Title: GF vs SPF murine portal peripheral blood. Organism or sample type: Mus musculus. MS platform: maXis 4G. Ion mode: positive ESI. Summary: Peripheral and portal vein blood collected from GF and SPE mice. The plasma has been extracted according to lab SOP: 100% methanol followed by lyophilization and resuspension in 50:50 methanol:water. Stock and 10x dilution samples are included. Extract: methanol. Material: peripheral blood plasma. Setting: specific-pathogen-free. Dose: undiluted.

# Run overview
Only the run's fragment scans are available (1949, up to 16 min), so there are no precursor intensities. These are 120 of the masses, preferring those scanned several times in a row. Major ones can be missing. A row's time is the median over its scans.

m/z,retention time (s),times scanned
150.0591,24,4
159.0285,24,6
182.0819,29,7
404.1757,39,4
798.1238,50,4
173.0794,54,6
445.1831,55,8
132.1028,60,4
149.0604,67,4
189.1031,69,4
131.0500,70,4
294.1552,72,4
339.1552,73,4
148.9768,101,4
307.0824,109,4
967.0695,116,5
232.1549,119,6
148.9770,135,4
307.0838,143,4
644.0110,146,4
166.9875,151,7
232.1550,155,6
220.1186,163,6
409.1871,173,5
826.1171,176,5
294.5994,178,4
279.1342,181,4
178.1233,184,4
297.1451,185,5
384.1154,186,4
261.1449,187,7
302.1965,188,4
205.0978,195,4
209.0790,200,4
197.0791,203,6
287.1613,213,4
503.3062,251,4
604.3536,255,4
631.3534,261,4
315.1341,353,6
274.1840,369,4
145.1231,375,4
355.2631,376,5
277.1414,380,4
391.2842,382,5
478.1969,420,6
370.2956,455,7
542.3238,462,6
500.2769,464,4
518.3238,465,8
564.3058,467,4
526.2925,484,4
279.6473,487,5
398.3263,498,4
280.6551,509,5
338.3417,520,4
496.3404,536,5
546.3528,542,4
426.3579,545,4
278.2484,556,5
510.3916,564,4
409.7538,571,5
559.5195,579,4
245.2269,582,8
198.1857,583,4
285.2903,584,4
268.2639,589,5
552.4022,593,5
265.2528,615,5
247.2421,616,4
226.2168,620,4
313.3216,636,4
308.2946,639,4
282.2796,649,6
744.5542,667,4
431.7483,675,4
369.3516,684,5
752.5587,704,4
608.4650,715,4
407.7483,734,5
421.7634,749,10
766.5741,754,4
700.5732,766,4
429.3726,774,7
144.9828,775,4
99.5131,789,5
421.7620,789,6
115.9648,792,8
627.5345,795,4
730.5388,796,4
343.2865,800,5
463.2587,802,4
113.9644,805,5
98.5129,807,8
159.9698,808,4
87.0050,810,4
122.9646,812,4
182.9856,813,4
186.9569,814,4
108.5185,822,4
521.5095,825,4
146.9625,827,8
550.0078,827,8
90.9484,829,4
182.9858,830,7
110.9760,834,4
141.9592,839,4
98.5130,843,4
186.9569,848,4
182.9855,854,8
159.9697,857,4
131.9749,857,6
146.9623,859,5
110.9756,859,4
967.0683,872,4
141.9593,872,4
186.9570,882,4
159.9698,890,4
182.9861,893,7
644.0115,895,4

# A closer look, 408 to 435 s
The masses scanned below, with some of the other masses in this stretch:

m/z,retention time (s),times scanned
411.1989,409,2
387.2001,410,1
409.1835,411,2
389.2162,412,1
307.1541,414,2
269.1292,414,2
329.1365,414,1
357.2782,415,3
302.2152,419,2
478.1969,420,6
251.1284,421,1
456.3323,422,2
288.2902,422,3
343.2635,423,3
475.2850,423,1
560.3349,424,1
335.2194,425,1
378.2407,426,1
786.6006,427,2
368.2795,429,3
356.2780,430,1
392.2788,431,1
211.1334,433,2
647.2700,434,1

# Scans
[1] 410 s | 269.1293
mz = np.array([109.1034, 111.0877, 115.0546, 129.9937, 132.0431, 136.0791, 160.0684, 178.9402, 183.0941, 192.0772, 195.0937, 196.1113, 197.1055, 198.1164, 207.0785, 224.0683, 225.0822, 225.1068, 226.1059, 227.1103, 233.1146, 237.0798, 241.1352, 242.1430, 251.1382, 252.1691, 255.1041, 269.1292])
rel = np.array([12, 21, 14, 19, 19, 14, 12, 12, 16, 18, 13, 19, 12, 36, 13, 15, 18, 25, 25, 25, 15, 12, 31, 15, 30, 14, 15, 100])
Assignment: Tentative composition C16H17N2O2+. A better scan would help confirm this. Some main peaks are unassigned, so the spectrum may be mixed.

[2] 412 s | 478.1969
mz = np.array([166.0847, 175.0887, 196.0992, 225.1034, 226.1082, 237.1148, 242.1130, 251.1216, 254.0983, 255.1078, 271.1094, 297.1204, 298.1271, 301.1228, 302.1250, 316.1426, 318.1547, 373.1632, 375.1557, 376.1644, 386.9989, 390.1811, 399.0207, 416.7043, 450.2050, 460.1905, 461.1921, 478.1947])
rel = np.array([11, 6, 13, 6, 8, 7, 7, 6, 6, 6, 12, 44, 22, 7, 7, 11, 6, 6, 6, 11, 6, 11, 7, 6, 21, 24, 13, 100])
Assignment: Precursor loses CO to 450.2050.

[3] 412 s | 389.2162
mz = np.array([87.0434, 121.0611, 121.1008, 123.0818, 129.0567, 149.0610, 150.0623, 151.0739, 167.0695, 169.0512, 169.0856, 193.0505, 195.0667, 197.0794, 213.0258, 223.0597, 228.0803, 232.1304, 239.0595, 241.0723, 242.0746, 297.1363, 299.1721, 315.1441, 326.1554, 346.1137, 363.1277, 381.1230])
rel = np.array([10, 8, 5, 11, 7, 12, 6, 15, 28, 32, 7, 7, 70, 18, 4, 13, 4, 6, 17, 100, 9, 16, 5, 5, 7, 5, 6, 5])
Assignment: C19H33O8+; most likely C19H32O8 as [M+H]+. No structure assigned.

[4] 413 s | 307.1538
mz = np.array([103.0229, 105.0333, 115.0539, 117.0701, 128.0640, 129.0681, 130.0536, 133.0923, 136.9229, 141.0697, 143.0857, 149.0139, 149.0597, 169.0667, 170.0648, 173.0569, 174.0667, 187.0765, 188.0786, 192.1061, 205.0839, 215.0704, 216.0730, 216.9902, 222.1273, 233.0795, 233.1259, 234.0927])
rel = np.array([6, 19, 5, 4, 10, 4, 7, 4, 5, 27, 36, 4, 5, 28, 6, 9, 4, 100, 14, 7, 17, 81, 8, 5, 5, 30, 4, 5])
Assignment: C17H23O5+; most likely C17H22O5 as [M+H]+. No structure assigned. Estimated probability 0.78.
Annotated peaks:
m/z 105.0333 C7H5O+
m/z 115.0539 C9H7+
m/z 117.0701 C9H9+
m/z 141.0697 C11H9+
m/z 143.0857 C11H11+
m/z 149.0597 C9H9O2+
m/z 187.0765 C12H11O2+

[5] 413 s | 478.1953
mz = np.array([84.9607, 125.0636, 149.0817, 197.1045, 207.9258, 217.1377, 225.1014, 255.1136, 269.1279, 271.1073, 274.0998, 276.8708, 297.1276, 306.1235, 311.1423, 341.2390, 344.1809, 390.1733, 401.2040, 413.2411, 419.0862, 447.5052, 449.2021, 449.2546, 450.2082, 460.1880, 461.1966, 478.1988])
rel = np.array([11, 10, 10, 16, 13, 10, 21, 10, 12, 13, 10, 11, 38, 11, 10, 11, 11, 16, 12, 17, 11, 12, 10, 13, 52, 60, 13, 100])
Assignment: Precursor loses H2O to 460.1880. Fragments with one fitting formula: 149.0817 C6H13O4+.

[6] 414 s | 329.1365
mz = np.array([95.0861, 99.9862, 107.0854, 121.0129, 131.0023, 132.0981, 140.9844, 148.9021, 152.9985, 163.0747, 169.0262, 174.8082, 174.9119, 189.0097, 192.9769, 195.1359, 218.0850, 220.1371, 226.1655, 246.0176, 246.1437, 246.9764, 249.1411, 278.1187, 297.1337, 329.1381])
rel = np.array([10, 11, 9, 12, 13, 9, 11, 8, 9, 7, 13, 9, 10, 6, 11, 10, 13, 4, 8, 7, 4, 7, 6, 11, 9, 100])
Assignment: Comes out with scan 4, and the two masses fit one molecule, C17H22O5, as [M+H]+ there and [M+Na]+ here. That would make the ion C17H22NaO5+.

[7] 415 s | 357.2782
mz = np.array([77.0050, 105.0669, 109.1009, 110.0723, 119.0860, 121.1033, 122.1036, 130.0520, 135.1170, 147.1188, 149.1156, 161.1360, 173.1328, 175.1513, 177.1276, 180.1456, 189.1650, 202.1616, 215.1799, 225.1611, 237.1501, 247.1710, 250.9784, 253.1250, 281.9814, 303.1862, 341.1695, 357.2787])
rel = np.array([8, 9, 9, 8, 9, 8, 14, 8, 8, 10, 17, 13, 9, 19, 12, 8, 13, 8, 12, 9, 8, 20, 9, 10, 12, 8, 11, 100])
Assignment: Composition C24H37O2+; not identified further.

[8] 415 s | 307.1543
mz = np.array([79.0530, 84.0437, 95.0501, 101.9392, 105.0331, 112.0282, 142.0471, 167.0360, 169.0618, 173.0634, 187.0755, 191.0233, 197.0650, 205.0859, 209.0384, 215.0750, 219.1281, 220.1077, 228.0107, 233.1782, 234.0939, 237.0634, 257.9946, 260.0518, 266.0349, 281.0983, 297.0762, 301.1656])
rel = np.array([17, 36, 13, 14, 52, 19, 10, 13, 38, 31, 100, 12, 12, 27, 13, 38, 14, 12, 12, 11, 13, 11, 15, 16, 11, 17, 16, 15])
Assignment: Composition C17H23O5+; not identified further. Some main peaks are unassigned, so the spectrum may be mixed.

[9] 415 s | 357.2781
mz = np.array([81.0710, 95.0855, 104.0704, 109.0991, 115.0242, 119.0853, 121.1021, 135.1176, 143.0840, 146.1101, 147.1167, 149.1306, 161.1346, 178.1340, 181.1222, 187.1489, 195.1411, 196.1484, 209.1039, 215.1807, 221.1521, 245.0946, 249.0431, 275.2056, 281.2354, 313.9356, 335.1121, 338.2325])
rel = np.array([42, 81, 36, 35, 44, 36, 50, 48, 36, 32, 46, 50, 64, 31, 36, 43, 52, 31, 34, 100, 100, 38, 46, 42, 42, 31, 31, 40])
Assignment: Fragments with one fitting formula: 135.1176 C10H15+, 121.1021 C9H13+, 104.0704 C4H10NO2+, 95.0855 C7H11+, 81.0710 C6H9+.

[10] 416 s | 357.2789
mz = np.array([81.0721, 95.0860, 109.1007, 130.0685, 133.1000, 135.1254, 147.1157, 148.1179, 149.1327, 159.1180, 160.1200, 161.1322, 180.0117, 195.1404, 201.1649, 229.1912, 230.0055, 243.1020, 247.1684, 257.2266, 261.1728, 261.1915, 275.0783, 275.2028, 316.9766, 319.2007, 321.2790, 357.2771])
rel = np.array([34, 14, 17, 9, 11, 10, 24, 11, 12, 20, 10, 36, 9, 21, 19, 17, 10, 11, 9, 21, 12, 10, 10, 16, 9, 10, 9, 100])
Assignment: Fragments with one fitting formula: 159.1180 C12H15+, 149.1327 C11H17+, 95.0860 C7H11+.

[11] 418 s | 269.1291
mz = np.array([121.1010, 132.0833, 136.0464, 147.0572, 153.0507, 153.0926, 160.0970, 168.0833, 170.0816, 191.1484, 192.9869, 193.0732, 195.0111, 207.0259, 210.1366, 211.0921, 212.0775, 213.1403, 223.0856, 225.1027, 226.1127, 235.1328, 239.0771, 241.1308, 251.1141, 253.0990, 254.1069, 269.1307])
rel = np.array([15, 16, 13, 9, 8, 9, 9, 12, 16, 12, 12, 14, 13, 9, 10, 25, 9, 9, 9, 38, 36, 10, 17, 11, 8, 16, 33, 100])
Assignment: C16H17N2O2+; most likely C16H16N2O2 as [M+H]+. No structure assigned.

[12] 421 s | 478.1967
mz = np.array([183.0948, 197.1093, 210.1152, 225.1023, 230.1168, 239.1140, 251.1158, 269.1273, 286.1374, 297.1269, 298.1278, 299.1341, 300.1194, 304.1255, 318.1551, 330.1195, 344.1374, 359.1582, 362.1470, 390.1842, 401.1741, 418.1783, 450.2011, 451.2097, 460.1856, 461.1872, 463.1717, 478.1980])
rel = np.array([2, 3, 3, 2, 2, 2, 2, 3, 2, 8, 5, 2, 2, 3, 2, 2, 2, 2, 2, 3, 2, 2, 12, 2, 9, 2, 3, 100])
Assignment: Precursor loses C2H4O2 to 418.1783. Tentative formulas, best first: C24H27F3N3O4+ 0.11.

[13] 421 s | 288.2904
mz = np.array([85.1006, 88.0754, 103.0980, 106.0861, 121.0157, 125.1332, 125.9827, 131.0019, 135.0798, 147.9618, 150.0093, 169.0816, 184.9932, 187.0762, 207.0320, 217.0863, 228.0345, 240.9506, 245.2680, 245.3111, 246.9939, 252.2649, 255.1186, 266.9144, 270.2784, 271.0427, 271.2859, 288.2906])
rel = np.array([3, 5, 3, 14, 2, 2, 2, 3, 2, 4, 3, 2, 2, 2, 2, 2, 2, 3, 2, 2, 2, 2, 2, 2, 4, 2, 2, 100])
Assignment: Tentative composition C17H38NO2+.

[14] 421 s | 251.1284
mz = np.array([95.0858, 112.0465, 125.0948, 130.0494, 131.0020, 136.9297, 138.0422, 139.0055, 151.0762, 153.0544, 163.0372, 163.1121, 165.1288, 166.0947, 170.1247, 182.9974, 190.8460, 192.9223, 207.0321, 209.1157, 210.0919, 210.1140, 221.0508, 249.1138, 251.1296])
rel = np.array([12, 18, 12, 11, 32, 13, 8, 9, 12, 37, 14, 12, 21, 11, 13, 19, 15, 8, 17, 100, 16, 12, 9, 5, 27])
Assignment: Tentative composition C14H19O4+. A better scan would help confirm this.

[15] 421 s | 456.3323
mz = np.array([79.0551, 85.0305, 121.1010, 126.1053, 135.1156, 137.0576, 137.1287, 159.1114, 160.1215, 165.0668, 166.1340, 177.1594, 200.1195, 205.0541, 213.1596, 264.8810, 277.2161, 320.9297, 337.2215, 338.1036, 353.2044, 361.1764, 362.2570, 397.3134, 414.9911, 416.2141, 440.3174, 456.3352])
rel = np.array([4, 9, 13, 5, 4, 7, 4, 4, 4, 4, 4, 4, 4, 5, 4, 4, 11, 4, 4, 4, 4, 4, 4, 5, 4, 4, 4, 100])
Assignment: Tentative composition C25H46NO6+.

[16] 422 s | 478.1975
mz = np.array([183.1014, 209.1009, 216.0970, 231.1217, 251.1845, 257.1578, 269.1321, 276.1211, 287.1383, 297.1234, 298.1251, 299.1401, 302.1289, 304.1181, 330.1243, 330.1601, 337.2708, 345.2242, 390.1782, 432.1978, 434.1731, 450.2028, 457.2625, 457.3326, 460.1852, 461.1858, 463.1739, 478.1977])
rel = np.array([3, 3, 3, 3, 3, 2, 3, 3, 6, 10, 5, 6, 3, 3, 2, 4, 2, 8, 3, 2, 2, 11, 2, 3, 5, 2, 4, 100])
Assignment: Tentative composition C26H28N3O6+. Estimated probability 0.55.
Annotated peaks:
m/z 183.1014 C8H13N3O2+•
m/z 276.1211 C10H18N3O6+
m/z 287.1383 C13H21NO6+•
m/z 297.1234 C17H17N2O3+
m/z 298.1251 C21H16NO+
m/z 299.1401 C17H19N2O3+
m/z 302.1289 C19H16N3O+
m/z 304.1181 C16H18NO5+
m/z 330.1243 C20H16N3O2+
m/z 330.1601 C18H22N2O4+•
m/z 434.1731 C24H24N3O5+
m/z 450.2028 C25H28N3O5+
m/z 463.1739 C25H25N3O6+•
m/z 478.1977 C26H28N3O6+ (precursor)

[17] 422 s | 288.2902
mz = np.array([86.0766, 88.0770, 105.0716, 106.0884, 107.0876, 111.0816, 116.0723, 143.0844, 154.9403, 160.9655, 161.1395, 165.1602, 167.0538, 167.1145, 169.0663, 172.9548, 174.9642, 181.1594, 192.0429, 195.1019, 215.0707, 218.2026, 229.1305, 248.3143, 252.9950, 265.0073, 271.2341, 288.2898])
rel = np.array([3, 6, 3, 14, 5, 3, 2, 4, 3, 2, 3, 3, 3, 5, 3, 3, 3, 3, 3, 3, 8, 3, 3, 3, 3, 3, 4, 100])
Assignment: Tentative composition C17H38NO2+.

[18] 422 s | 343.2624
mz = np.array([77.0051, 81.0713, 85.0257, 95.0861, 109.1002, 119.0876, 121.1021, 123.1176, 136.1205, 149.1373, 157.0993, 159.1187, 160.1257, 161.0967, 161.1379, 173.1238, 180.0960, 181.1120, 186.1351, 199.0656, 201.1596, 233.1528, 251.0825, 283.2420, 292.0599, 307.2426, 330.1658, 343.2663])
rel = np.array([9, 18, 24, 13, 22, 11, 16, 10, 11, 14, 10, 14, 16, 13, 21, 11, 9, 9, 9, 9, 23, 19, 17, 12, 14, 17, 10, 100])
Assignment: Tentative composition C23H35O2+. A better scan would help confirm this.

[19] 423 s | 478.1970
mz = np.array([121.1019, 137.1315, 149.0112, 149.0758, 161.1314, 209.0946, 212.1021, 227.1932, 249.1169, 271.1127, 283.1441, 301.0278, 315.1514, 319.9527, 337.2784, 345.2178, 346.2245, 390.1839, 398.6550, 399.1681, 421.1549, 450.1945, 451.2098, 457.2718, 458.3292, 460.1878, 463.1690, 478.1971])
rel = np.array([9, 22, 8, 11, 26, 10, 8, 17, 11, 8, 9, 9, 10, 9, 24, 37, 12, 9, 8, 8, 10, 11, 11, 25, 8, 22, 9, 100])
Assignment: Precursor loses H2O to 460.1878. Fragments with one fitting formula: 121.1019 C9H13+.

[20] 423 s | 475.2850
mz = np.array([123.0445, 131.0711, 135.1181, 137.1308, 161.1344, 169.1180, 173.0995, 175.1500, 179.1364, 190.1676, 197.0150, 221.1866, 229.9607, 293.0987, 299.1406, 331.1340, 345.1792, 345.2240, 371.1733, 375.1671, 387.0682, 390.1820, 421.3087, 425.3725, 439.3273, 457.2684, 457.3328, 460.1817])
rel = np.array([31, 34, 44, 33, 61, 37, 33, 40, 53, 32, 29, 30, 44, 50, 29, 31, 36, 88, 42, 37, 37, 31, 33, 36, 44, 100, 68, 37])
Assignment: Fragments with one fitting formula: 135.1181 C10H15+, 131.0711 C6H11O3+.

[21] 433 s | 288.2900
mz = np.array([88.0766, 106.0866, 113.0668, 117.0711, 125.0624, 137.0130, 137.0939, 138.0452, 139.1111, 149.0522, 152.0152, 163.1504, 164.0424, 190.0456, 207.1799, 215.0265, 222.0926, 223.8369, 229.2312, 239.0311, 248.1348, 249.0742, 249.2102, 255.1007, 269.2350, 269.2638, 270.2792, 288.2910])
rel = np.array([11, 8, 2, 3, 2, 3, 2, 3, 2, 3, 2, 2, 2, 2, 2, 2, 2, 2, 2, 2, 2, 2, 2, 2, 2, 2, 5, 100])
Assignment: Composition C17H38NO2+; not identified further.

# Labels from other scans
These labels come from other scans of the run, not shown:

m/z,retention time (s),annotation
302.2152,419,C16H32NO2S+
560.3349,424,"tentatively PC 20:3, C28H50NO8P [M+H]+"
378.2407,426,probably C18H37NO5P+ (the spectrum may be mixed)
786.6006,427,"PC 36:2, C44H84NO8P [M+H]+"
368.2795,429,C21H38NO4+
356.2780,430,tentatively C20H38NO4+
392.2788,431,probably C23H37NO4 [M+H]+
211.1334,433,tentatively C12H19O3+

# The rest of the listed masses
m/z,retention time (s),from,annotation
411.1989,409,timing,probably [M+Na]+ of the molecule that gives 389.2162 (C19H32O8)
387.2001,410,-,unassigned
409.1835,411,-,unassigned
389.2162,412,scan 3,probably C19H32O8 [M+H]+
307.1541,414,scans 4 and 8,probably C17H22O5 [M+H]+
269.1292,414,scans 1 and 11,probably C16H16N2O2 [M+H]+
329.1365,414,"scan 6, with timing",probably [M+Na]+ of the molecule that gives 307.1541 (C17H22O5)
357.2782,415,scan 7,probably C24H37O2+
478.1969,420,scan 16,tentatively C26H28N3O6+
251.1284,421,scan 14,tentatively C14H19O4+
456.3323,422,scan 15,tentatively C25H46NO6+
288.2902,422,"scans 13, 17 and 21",tentatively C17H38NO2+
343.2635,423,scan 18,tentatively C23H35O2+
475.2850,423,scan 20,unassigned
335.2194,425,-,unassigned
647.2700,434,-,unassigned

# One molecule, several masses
- At 412 s, 2 masses probably come from one molecule, C19H32O8: 389.2162 [M+H]+ and 411.1989 [M+Na]+.
- At 414 s, 2 masses probably come from one molecule, C17H22O5: 307.1541 [M+H]+ and 329.1365 [M+Na]+.